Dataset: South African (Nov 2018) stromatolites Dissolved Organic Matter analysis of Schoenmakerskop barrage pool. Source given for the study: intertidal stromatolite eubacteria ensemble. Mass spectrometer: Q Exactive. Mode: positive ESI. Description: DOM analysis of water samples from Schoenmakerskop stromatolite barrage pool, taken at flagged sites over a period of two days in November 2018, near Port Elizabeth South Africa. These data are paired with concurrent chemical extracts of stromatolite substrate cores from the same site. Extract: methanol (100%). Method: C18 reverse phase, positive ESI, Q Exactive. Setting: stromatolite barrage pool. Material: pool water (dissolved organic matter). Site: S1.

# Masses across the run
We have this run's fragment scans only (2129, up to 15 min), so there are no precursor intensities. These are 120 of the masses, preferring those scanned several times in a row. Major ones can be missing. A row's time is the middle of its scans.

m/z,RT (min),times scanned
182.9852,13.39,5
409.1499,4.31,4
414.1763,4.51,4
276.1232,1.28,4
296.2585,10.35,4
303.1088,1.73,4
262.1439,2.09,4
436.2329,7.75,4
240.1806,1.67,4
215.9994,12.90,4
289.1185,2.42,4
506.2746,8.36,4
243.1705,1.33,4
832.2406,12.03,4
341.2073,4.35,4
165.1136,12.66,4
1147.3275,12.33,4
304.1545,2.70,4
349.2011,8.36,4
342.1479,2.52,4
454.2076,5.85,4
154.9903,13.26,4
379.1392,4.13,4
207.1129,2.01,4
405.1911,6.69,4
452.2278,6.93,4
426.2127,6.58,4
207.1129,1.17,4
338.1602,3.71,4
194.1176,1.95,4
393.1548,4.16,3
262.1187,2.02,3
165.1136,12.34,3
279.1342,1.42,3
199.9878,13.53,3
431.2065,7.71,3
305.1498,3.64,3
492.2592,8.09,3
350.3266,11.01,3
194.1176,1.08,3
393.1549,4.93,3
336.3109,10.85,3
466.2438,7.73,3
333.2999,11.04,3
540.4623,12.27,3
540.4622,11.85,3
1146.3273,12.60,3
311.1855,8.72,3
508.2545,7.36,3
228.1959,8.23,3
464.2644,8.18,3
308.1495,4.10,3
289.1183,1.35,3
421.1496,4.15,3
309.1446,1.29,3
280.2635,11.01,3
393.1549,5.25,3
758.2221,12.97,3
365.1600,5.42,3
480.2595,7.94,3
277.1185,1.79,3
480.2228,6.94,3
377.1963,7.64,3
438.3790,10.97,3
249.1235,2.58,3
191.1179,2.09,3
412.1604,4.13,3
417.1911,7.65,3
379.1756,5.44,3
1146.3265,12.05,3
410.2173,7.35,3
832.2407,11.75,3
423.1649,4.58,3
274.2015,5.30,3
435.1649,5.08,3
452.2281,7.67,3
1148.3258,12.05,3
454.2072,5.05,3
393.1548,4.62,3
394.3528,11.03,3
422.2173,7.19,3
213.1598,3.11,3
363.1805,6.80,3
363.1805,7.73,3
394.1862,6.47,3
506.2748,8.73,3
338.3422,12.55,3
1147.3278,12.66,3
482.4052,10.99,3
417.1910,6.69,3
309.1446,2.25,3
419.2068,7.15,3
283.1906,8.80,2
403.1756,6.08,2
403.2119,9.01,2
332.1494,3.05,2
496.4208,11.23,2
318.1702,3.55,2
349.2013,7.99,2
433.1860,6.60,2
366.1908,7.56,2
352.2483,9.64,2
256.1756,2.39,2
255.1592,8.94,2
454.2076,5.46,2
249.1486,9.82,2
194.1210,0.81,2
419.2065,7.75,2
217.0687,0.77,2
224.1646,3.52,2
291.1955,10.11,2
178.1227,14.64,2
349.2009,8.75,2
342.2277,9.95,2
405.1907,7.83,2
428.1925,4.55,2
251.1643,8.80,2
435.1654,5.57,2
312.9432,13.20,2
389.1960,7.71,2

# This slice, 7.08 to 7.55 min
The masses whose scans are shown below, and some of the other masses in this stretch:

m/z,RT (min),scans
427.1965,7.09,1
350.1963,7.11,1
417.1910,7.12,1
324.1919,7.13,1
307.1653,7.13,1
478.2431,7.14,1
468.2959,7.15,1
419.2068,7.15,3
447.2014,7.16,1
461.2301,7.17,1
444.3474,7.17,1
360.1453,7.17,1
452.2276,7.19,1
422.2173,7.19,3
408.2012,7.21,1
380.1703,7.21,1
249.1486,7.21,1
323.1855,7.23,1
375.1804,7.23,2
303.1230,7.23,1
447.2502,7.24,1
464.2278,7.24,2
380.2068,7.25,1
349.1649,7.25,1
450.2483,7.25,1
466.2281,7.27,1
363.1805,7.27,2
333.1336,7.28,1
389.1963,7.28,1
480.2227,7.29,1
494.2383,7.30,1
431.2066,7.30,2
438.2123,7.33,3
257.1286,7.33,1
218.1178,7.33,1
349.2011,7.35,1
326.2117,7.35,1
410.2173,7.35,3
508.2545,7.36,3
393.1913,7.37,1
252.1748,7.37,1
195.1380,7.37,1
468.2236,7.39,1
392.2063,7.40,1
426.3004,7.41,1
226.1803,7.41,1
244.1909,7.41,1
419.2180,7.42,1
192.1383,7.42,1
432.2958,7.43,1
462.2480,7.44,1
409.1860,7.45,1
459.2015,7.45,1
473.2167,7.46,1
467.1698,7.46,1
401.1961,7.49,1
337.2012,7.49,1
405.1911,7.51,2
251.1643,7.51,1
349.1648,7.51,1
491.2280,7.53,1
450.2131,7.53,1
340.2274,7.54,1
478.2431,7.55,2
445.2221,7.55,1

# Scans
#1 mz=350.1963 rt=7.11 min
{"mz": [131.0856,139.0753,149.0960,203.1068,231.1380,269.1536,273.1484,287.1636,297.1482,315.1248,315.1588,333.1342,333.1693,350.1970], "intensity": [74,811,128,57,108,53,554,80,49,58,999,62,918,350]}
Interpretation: Ion C19H28NO5+, likely [M+NH4]+ of C19H24O5; structure open.
Peak formulas, by exact mass: 350.1970 = precursor; 333.1693 = C19H25O5+; 315.1588 = C19H23O4+; 297.1482 = C19H21O3+; 287.1636 = C18H23O3+; 273.1484 = C17H21O3+; 269.1536 = C18H21O2+; 231.1380 = C15H19O2+; 203.1068 = C13H15O2+; 149.0960 = C10H13O+; 139.0753 = C8H11O2+; 131.0856 = C10H11+

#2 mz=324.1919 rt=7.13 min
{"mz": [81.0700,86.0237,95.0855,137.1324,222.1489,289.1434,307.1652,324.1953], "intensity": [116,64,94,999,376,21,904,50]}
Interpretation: Ion C16H26N3O4+, likely [M+NH4]+ of C16H22N2O4; structure open.
Peak formulas, by exact mass: 324.1953 = precursor; 307.1652 = C16H23N2O4+; 222.1489 = C13H20NO2+; 137.1324 = C10H17+; 95.0855 = C7H11+; 86.0237 = C3H4NO2+; 81.0700 = C6H9+

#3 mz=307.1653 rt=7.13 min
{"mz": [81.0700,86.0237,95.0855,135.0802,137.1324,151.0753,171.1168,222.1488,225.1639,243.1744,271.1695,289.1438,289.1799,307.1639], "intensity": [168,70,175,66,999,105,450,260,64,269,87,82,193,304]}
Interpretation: Comes out with scan 2, and the two masses fit one molecule, C16H22N2O4, as [M+NH4]+ there and [M+H]+ here. The ion is then C16H23N2O4+.
Peak formulas, by exact mass: 307.1639 = precursor; 222.1488 = C13H20NO2+; 171.1168 = C13H15+; 151.0753 = C9H11O2+; 137.1324 = C10H17+; 135.0802 = C9H11O+; 95.0855 = C7H11+; 86.0237 = C3H4NO2+; 81.0700 = C6H9+

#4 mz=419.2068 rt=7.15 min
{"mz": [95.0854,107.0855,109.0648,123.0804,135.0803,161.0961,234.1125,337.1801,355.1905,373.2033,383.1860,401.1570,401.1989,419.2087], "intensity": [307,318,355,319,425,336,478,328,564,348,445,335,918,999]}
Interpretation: Best ion formula, uncertain: C23H31O7+.
Peak formulas, by exact mass: 419.2087 = precursor; 383.1860 = C23H27O5+; 355.1905 = C22H27O4+; 337.1801 = C22H25O3+; 161.0961 = C11H13O+; 135.0803 = C9H11O+; 123.0804 = C8H11O+; 109.0648 = C7H9O+; 107.0855 = C8H11+; 95.0854 = C7H11+

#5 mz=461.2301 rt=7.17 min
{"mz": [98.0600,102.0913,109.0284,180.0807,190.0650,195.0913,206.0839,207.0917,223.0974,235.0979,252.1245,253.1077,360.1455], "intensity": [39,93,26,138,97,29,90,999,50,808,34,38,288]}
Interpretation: Ion C25H29N6O3+, likely [M+H]+ of C25H28N6O3; structure open. Likely class: Benzene and substituted derivatives.
Peak formulas, by exact mass: 360.1455 = C20H18N5O2+; 235.0979 = C14H11N4+; 223.0974 = C13H11N4+; 207.0917 = C14H11N2+; 190.0650 = C14H8N+; 180.0807 = C13H10N+; 102.0913 = C5H12NO+

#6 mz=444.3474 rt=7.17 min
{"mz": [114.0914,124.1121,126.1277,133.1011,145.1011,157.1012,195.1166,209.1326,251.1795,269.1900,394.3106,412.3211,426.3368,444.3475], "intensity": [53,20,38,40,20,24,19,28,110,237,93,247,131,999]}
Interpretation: The ion is C28H46NO3+.
Peak formulas, by exact mass: 444.3475 = precursor; 426.3368 = C28H44NO2+; 412.3211 = C27H42NO2+; 394.3106 = C27H40NO+; 269.1900 = C19H25O+; 209.1326 = C16H17+; 195.1166 = C15H15+; 157.1012 = C12H13+; 145.1011 = C11H13+; 133.1011 = C10H13+; 126.1277 = C8H16N+; 124.1121 = C8H14N+; 114.0914 = C6H12NO+

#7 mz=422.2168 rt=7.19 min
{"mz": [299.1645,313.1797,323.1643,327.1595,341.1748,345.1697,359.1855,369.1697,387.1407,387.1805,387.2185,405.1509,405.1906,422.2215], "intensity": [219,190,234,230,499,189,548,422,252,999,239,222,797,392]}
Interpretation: Ion C22H32NO7+, likely [M+NH4]+ of C22H28O7; structure open.
Peak formulas, by exact mass: 422.2215 = precursor; 405.1906 = C22H29O7+; 387.1805 = C22H27O6+; 369.1697 = C22H25O5+; 359.1855 = C21H27O5+; 345.1697 = C20H25O5+; 341.1748 = C21H25O4+; 327.1595 = C20H23O4+; 323.1643 = C21H23O3+; 313.1797 = C20H25O3+; 299.1645 = C19H23O3+

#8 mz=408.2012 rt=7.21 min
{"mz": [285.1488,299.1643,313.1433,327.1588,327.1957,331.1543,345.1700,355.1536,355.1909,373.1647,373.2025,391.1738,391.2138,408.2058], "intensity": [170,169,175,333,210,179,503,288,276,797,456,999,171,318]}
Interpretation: Ion C21H30NO7+, likely [M+NH4]+ of C21H26O7; structure open.
Peak formulas, by exact mass: 408.2058 = precursor; 391.1738 = C21H27O7+; 373.1647 = C21H25O6+; 355.1536 = C21H23O5+; 345.1700 = C20H25O5+; 331.1543 = C19H23O5+; 327.1588 = C20H23O4+; 313.1433 = C19H21O4+; 299.1643 = C19H23O3+; 285.1488 = C18H21O3+

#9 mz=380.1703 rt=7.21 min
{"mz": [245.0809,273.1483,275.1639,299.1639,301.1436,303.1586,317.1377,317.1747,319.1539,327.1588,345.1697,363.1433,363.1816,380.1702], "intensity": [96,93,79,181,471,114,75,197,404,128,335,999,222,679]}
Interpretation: Ion C19H26NO7+, likely [M+NH4]+ of C19H22O7; structure open.
Peak formulas, by exact mass: 380.1702 = precursor; 363.1433 = C19H23O7+; 319.1539 = C18H23O5+; 317.1377 = C18H21O5+; 303.1586 = C18H23O4+; 301.1436 = C18H21O4+; 275.1639 = C17H23O3+; 273.1483 = C17H21O3+; 245.0809 = C14H13O4+

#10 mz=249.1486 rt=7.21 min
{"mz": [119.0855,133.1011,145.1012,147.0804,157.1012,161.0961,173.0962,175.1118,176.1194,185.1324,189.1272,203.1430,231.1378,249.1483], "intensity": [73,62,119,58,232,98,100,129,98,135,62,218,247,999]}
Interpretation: Ion C15H21O3+, likely [M+H]+ of C15H20O3; structure open.
Peak formulas, by exact mass: 249.1483 = precursor; 231.1378 = C15H19O2+; 203.1430 = C14H19O+; 189.1272 = C13H17O+; 185.1324 = C14H17+; 176.1194 = C12H16O+•; 175.1118 = C12H15O+; 173.0962 = C12H13O+; 161.0961 = C11H13O+; 157.1012 = C12H13+; 147.0804 = C10H11O+; 145.1012 = C11H13+; 133.1011 = C10H13+; 119.0855 = C9H11+

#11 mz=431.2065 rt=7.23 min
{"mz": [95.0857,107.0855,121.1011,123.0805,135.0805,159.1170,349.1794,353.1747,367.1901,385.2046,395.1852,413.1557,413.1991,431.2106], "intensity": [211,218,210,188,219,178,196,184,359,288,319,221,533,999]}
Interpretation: Neutral losses: 2 H2O to 395.1852, CH2O2 + H2O to 367.1901. Fragments with one fitting formula: 159.1170 C12H15+, 135.0805 C9H11O+, 123.0805 C8H11O+, 121.1011 C9H13+, 107.0855 C8H11+, 95.0857 C7H11+.

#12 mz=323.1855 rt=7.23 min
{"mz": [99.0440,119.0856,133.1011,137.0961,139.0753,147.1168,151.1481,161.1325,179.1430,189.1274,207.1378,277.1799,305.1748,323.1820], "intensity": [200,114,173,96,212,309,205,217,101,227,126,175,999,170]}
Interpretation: The ion is C18H27O5+.
Peak formulas, by exact mass: 323.1820 = precursor; 305.1748 = C18H25O4+; 277.1799 = C17H25O3+; 207.1378 = C13H19O2+; 189.1274 = C13H17O+; 179.1430 = C12H19O+; 161.1325 = C12H17+; 151.1481 = C11H19+; 147.1168 = C11H15+; 139.0753 = C8H11O2+; 137.0961 = C9H13O+; 133.1011 = C10H13+; 119.0856 = C9H11+; 99.0440 = C5H7O2+

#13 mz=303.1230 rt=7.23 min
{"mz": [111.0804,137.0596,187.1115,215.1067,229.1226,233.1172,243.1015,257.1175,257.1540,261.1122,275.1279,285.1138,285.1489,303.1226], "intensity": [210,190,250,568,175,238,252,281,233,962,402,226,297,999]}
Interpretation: The ion is C17H19O5+.
Peak formulas, by exact mass: 303.1226 = precursor; 275.1279 = C16H19O4+; 261.1122 = C15H17O4+; 257.1175 = C16H17O3+; 243.1015 = C15H15O3+; 233.1172 = C14H17O3+; 229.1226 = C15H17O2+; 215.1067 = C14H15O2+; 187.1115 = C13H15O+; 137.0596 = C8H9O2+; 111.0804 = C7H11O+

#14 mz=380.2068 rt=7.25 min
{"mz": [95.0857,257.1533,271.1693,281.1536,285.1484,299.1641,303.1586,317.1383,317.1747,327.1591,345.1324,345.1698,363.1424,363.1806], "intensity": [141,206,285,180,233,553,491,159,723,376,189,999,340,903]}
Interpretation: The ion is C20H30NO6+.
Peak formulas, by exact mass: 363.1806 = C20H27O6+; 345.1698 = C20H25O5+; 327.1591 = C20H23O4+; 317.1747 = C19H25O4+; 317.1383 = C18H21O5+; 303.1586 = C18H23O4+; 299.1641 = C19H23O3+; 285.1484 = C18H21O3+; 281.1536 = C19H21O2+; 271.1693 = C18H23O2+; 257.1533 = C17H21O2+; 95.0857 = C7H11+

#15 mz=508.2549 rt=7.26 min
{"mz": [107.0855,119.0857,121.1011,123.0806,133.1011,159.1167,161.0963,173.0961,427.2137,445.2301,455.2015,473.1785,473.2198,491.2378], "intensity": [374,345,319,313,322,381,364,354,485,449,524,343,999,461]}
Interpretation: The ion is C26H38NO9+.
Peak formulas, by exact mass: 445.2301 = C21H35NO9+•; 173.0961 = C12H13O+; 161.0963 = C11H13O+; 159.1167 = C12H15+; 133.1011 = C10H13+; 123.0806 = C8H11O+; 121.1011 = C9H13+; 119.0857 = C9H11+; 107.0855 = C8H11+

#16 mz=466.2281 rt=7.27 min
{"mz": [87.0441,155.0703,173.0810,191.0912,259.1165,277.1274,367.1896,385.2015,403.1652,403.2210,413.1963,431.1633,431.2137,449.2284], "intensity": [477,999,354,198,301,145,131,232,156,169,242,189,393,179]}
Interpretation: The ion is C20H36NO11+.
Peak formulas, by exact mass: 431.2137 = C20H33NO9+•; 403.2210 = C19H33NO8+•; 277.1274 = C12H21O7+; 259.1165 = C12H19O6+; 191.0912 = C8H15O5+; 173.0810 = C8H13O4+; 155.0703 = C8H11O3+; 87.0441 = C4H7O2+

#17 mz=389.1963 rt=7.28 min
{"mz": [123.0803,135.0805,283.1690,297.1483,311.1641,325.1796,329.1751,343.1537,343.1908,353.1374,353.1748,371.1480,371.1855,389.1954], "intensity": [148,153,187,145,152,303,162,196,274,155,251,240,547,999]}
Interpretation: The ion is C22H29O6+.
Peak formulas, by exact mass: 389.1954 = precursor; 371.1855 = C22H27O5+; 353.1748 = C22H25O4+; 343.1908 = C21H27O4+; 343.1537 = C20H23O5+; 329.1751 = C20H25O4+; 325.1796 = C21H25O3+; 311.1641 = C20H23O3+; 297.1483 = C19H21O3+; 283.1690 = C19H23O2+; 135.0805 = C9H11O+; 123.0803 = C8H11O+

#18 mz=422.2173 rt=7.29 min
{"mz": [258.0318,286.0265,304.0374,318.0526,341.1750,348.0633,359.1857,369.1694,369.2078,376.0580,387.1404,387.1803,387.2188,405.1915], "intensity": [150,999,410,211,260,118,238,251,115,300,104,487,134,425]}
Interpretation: Ion C22H32NO7+, likely [M+NH4]+ of C22H28O7; structure open. Much of the strong signal is not assigned to this ion.

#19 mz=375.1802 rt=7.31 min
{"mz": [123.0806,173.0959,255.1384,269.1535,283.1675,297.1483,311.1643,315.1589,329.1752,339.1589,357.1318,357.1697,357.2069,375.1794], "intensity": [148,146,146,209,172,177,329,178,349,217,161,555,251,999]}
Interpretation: The ion is C21H27O6+.
Peak formulas, by exact mass: 375.1794 = precursor; 357.1697 = C21H25O5+; 339.1589 = C21H23O4+; 329.1752 = C20H25O4+; 315.1589 = C19H23O4+; 311.1643 = C20H23O3+; 297.1483 = C19H21O3+; 269.1535 = C18H21O2+; 255.1384 = C17H19O2+; 173.0959 = C12H13O+; 123.0806 = C8H11O+

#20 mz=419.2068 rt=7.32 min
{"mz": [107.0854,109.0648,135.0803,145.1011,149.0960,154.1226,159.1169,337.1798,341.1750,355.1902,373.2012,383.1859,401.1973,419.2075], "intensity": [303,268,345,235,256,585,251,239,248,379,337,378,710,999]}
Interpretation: The ion is C23H31O7+.
Peak formulas, by exact mass: 419.2075 = precursor; 383.1859 = C23H27O5+; 373.2012 = C22H29O5+; 355.1902 = C22H27O4+; 341.1750 = C21H25O4+; 337.1798 = C22H25O3+; 159.1169 = C12H15+; 149.0960 = C10H13O+; 145.1011 = C11H13+; 135.0803 = C9H11O+; 109.0648 = C7H9O+; 107.0854 = C8H11+

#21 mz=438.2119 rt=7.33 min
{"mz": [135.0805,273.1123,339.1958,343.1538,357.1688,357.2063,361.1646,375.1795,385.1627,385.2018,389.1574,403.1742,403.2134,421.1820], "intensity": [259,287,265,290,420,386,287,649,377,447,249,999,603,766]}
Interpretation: Ion C22H32NO8+, likely [M+NH4]+ of C22H28O8; structure open.
Peak formulas, by exact mass: 403.1742 = C22H27O7+; 375.1795 = C21H27O6+; 361.1646 = C20H25O6+; 357.1688 = C21H25O5+; 343.1538 = C20H23O5+; 273.1123 = C16H17O4+; 135.0805 = C9H11O+

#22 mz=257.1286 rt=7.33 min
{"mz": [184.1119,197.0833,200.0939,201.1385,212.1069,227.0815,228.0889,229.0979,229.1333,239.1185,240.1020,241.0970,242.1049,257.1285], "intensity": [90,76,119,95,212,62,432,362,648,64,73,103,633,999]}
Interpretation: The ion is C15H17N2O2+.
Peak formulas, by exact mass: 257.1285 = precursor; 242.1049 = C14H14N2O2+•; 241.0970 = C14H13N2O2+; 240.1020 = C15H14NO2+; 239.1185 = C15H15N2O+; 229.1333 = C14H17N2O+; 229.0979 = C13H13N2O2+; 228.0889 = C13H12N2O2+•; 227.0815 = C13H11N2O2+; 212.1069 = C14H14NO+; 201.1385 = C13H17N2+; 200.0939 = C12H12N2O+•; 197.0833 = C13H11NO+•; 184.1119 = C13H14N+

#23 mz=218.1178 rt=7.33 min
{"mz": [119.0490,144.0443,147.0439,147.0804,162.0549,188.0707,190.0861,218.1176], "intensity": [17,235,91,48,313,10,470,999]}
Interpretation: Ion C13H16NO2+, likely [M+H]+ of C13H15NO2; structure open.
Candidates for C13H15NO2 [M+H]+, with the chance of each: 2,4-diethoxyquinoline, CCOc1cc(OCC)c2ccccc2n1: 0.22; not listed: 0.78
Peak formulas, by exact mass: 218.1176 = precursor; 190.0861 = C11H12NO2+; 162.0549 = C9H8NO2+; 147.0804 = C10H11O+; 147.0439 = C9H7O2+; 144.0443 = C9H6NO+

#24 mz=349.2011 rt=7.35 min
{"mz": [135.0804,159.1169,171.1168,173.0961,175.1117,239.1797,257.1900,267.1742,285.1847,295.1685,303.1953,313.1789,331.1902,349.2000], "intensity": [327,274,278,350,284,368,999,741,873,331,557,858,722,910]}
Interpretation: Ion C20H29O5+, likely [M+H]+ of C20H28O5; structure open.
Peak formulas, by exact mass: 349.2000 = precursor; 331.1902 = C20H27O4+; 313.1789 = C20H25O3+; 303.1953 = C19H27O3+; 295.1685 = C20H23O2+; 285.1847 = C19H25O2+; 267.1742 = C19H23O+; 257.1900 = C18H25O+; 239.1797 = C18H23+; 175.1117 = C12H15O+; 173.0961 = C12H13O+; 171.1168 = C13H15+; 159.1169 = C12H15+; 135.0804 = C9H11O+

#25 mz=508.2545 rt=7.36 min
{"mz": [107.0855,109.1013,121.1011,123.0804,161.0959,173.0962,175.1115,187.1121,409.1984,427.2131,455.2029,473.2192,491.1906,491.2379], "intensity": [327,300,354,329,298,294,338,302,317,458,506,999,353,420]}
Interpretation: Ion C26H38NO9+, likely [M+NH4]+ of C26H34O9; structure open.
Peak formulas, by exact mass: 187.1121 = C13H15O+; 175.1115 = C12H15O+; 173.0962 = C12H13O+; 161.0959 = C11H13O+; 123.0804 = C8H11O+; 121.1011 = C9H13+; 109.1013 = C8H13+; 107.0855 = C8H11+

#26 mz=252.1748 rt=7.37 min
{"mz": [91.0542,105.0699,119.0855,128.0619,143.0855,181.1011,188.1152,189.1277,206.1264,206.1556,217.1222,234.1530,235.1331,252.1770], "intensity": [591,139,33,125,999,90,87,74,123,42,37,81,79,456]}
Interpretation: The ion is C18H22N+.
Peak formulas, by exact mass: 252.1770 = precursor; 181.1011 = C14H13+; 143.0855 = C11H11+; 128.0619 = C10H8+•; 105.0699 = C8H9+; 91.0542 = C7H7+

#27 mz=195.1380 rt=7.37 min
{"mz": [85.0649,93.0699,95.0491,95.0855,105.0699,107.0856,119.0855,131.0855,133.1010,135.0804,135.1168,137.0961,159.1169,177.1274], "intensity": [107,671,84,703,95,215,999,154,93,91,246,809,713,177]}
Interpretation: The ion is C12H19O2+.
Peak formulas, by exact mass: 177.1274 = C12H17O+; 159.1169 = C12H15+; 137.0961 = C9H13O+; 135.1168 = C10H15+; 135.0804 = C9H11O+; 133.1010 = C10H13+; 131.0855 = C10H11+; 119.0855 = C9H11+; 107.0856 = C8H11+; 105.0699 = C8H9+; 95.0855 = C7H11+; 95.0491 = C6H7O+; 93.0699 = C7H9+; 85.0649 = C5H9O+

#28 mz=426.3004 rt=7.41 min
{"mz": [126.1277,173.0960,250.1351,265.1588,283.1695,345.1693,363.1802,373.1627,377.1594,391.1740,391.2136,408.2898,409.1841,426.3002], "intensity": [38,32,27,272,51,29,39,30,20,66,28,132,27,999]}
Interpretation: Ion C27H40NO3+, likely [M+H]+ of C27H39NO3; structure open. Likely class: Steroids and steroid derivatives.
Peak formulas, by exact mass: 426.3002 = precursor; 408.2898 = C27H38NO2+; 283.1695 = C19H23O2+; 265.1588 = C19H21O+; 173.0960 = C12H13O+; 126.1277 = C8H16N+

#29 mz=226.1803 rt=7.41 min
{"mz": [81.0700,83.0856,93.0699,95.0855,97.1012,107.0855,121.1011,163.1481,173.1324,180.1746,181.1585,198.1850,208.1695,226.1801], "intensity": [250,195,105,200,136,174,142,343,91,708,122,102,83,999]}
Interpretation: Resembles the [M+H-H2O]+ spectrum of Brassylic acid (O=C(O)CCCCCCCCCCCC(=O)O, m/z 227.1642); the precursor differs by +HN -O. Ion formula C13H24NO2+. Suggests O replaced by NH (such as acid to amide). The formula is firmer than the structure.
Peak formulas, by exact mass: 226.1801 = precursor; 208.1695 = C13H22NO+; 181.1585 = C12H21O+; 180.1746 = C12H22N+; 173.1324 = C13H17+; 163.1481 = C12H19+; 121.1011 = C9H13+; 107.0855 = C8H11+; 97.1012 = C7H13+; 95.0855 = C7H11+; 93.0699 = C7H9+; 83.0856 = C6H11+; 81.0700 = C6H9+

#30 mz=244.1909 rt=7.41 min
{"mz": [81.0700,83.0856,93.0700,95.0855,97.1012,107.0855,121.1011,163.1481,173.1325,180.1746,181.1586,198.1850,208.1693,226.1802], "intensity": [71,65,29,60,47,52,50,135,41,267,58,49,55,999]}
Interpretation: Ion C13H26NO3+, likely [M+H]+ of C13H25NO3; structure open.
Candidates for C13H25NO3 [M+H]+, with the chance of each: 13-amino-13-oxotridecanoic acid, NC(=O)CCCCCCCCCCCC(=O)O (in silico): 0.21; not listed: 0.79
Peak formulas, by exact mass: 226.1802 = C13H24NO2+; 208.1693 = C13H22NO+; 198.1850 = C12H24NO+; 181.1586 = C12H21O+; 180.1746 = C12H22N+; 173.1325 = C13H17+; 163.1481 = C12H19+; 121.1011 = C9H13+; 107.0855 = C8H11+; 97.1012 = C7H13+; 95.0855 = C7H11+; 83.0856 = C6H11+; 81.0700 = C6H9+

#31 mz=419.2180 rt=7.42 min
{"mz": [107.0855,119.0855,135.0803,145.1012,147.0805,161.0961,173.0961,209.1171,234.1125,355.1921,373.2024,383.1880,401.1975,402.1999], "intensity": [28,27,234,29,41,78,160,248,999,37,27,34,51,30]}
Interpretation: Ion C22H31N2O6+, likely [M+NH4]+ of C22H27NO6; structure open.
Candidates for C22H27NO6 [M+NH4]+, with the chance of each: CC(C)(c1ccc(OCC(O)CO)cc1)c1ccc(OCC2CNC(=O)O2)cc1 (in silico): 0.19; not listed: 0.81
Peak formulas, by exact mass: 234.1125 = C13H16NO3+; 209.1171 = C12H17O3+; 173.0961 = C12H13O+; 161.0961 = C11H13O+; 147.0805 = C10H11O+; 135.0803 = C9H11O+

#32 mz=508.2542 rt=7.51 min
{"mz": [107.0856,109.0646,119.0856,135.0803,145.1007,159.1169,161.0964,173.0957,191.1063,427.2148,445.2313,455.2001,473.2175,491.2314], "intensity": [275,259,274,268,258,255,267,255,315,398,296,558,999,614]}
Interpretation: The ion is C26H38NO9+.
Peak formulas, by exact mass: 473.2175 = C26H33O8+; 445.2313 = C21H35NO9+•; 191.1063 = C12H15O2+; 173.0957 = C12H13O+; 161.0964 = C11H13O+; 159.1169 = C12H15+; 145.1007 = C11H13+; 135.0803 = C9H11O+; 119.0856 = C9H11+; 109.0646 = C7H9O+; 107.0856 = C8H11+

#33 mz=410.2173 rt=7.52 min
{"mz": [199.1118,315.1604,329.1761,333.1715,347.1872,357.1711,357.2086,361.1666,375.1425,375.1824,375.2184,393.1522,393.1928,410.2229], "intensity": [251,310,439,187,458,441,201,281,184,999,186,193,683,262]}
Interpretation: The ion is C21H32NO7+. This scan alone may not settle the call.

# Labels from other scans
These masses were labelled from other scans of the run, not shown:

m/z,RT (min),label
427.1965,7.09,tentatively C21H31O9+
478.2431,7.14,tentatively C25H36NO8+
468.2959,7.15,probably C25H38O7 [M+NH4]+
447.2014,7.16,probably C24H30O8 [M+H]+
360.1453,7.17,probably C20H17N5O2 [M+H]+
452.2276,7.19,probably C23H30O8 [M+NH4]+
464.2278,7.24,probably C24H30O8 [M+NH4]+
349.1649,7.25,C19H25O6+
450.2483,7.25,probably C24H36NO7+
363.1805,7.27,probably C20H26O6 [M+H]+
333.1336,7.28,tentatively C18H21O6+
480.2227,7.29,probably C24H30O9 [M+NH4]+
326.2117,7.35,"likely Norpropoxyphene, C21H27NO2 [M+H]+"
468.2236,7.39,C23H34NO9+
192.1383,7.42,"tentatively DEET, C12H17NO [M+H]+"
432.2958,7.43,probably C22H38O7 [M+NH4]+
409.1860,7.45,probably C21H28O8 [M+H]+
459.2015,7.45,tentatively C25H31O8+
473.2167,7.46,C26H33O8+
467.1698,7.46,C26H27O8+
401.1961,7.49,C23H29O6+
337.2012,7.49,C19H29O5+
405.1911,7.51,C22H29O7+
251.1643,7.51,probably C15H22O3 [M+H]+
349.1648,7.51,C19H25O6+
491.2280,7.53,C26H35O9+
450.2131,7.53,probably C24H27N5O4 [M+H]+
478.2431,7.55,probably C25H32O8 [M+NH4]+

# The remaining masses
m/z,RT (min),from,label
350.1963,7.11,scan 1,probably C19H24O5 [M+NH4]+
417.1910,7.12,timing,probably [M+H-H2O]+ of the molecule that gives 452.2276 (C23H30O8)
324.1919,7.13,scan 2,probably C16H22N2O4 [M+NH4]+
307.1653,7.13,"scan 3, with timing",probably [M+H]+ of the molecule that gives 324.1919 (C16H22N2O4)
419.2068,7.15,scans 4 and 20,tentatively C23H31O7+
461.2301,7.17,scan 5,probably C25H28N6O3 [M+H]+
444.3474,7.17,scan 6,C28H46NO3+
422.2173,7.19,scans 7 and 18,probably C22H28O7 [M+NH4]+
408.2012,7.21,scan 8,probably C21H26O7 [M+NH4]+
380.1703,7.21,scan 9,probably C19H22O7 [M+NH4]+
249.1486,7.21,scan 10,probably C15H20O3 [M+H]+
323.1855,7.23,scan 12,C18H27O5+
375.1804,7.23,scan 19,C21H27O6+
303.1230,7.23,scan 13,C17H19O5+
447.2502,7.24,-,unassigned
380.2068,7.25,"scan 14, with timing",probably [M+NH4]+ of the molecule that gives 363.1805 (C20H26O6)
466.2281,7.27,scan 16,C20H36NO11+
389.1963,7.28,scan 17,C22H29O6+
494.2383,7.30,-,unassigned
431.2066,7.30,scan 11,unassigned
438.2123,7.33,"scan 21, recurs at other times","probably C22H28O8 [M+NH4]+ (perhaps background, or a peak's tail)"
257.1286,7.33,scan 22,C15H17N2O2+
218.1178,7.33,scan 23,probably C13H15NO2 [M+H]+
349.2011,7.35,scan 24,probably C20H28O5 [M+H]+
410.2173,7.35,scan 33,probably C21H32NO7+
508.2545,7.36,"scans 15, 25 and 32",probably C26H34O9 [M+NH4]+
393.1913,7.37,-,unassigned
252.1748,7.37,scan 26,C18H22N+
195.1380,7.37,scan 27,C12H19O2+
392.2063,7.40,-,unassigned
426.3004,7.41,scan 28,probably C27H39NO3 [M+H]+
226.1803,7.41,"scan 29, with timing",probably [M+H-H2O]+ of the molecule that gives 244.1909 (C13H25NO3)
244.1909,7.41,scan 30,probably C13H25NO3 [M+H]+
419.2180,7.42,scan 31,probably C22H27NO6 [M+NH4]+
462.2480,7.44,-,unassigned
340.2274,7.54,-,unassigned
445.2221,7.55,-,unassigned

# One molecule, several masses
- At 7.13 min, 2 masses probably come from one molecule, C16H22N2O4: 324.1919 [M+NH4]+ and 307.1653 [M+H]+.
- At 7.19 min, 2 masses probably come from one molecule, C23H30O8: 452.2276 [M+NH4]+ and 417.1910 [M+H-H2O]+.
- At 7.27 min, 2 masses probably come from one molecule, C20H26O6: 363.1805 [M+H]+ and 380.2068 [M+NH4]+.
- At 7.41 min, 2 masses probably come from one molecule, C13H25NO3: 244.1909 [M+H]+ and 226.1803 [M+H-H2O]+.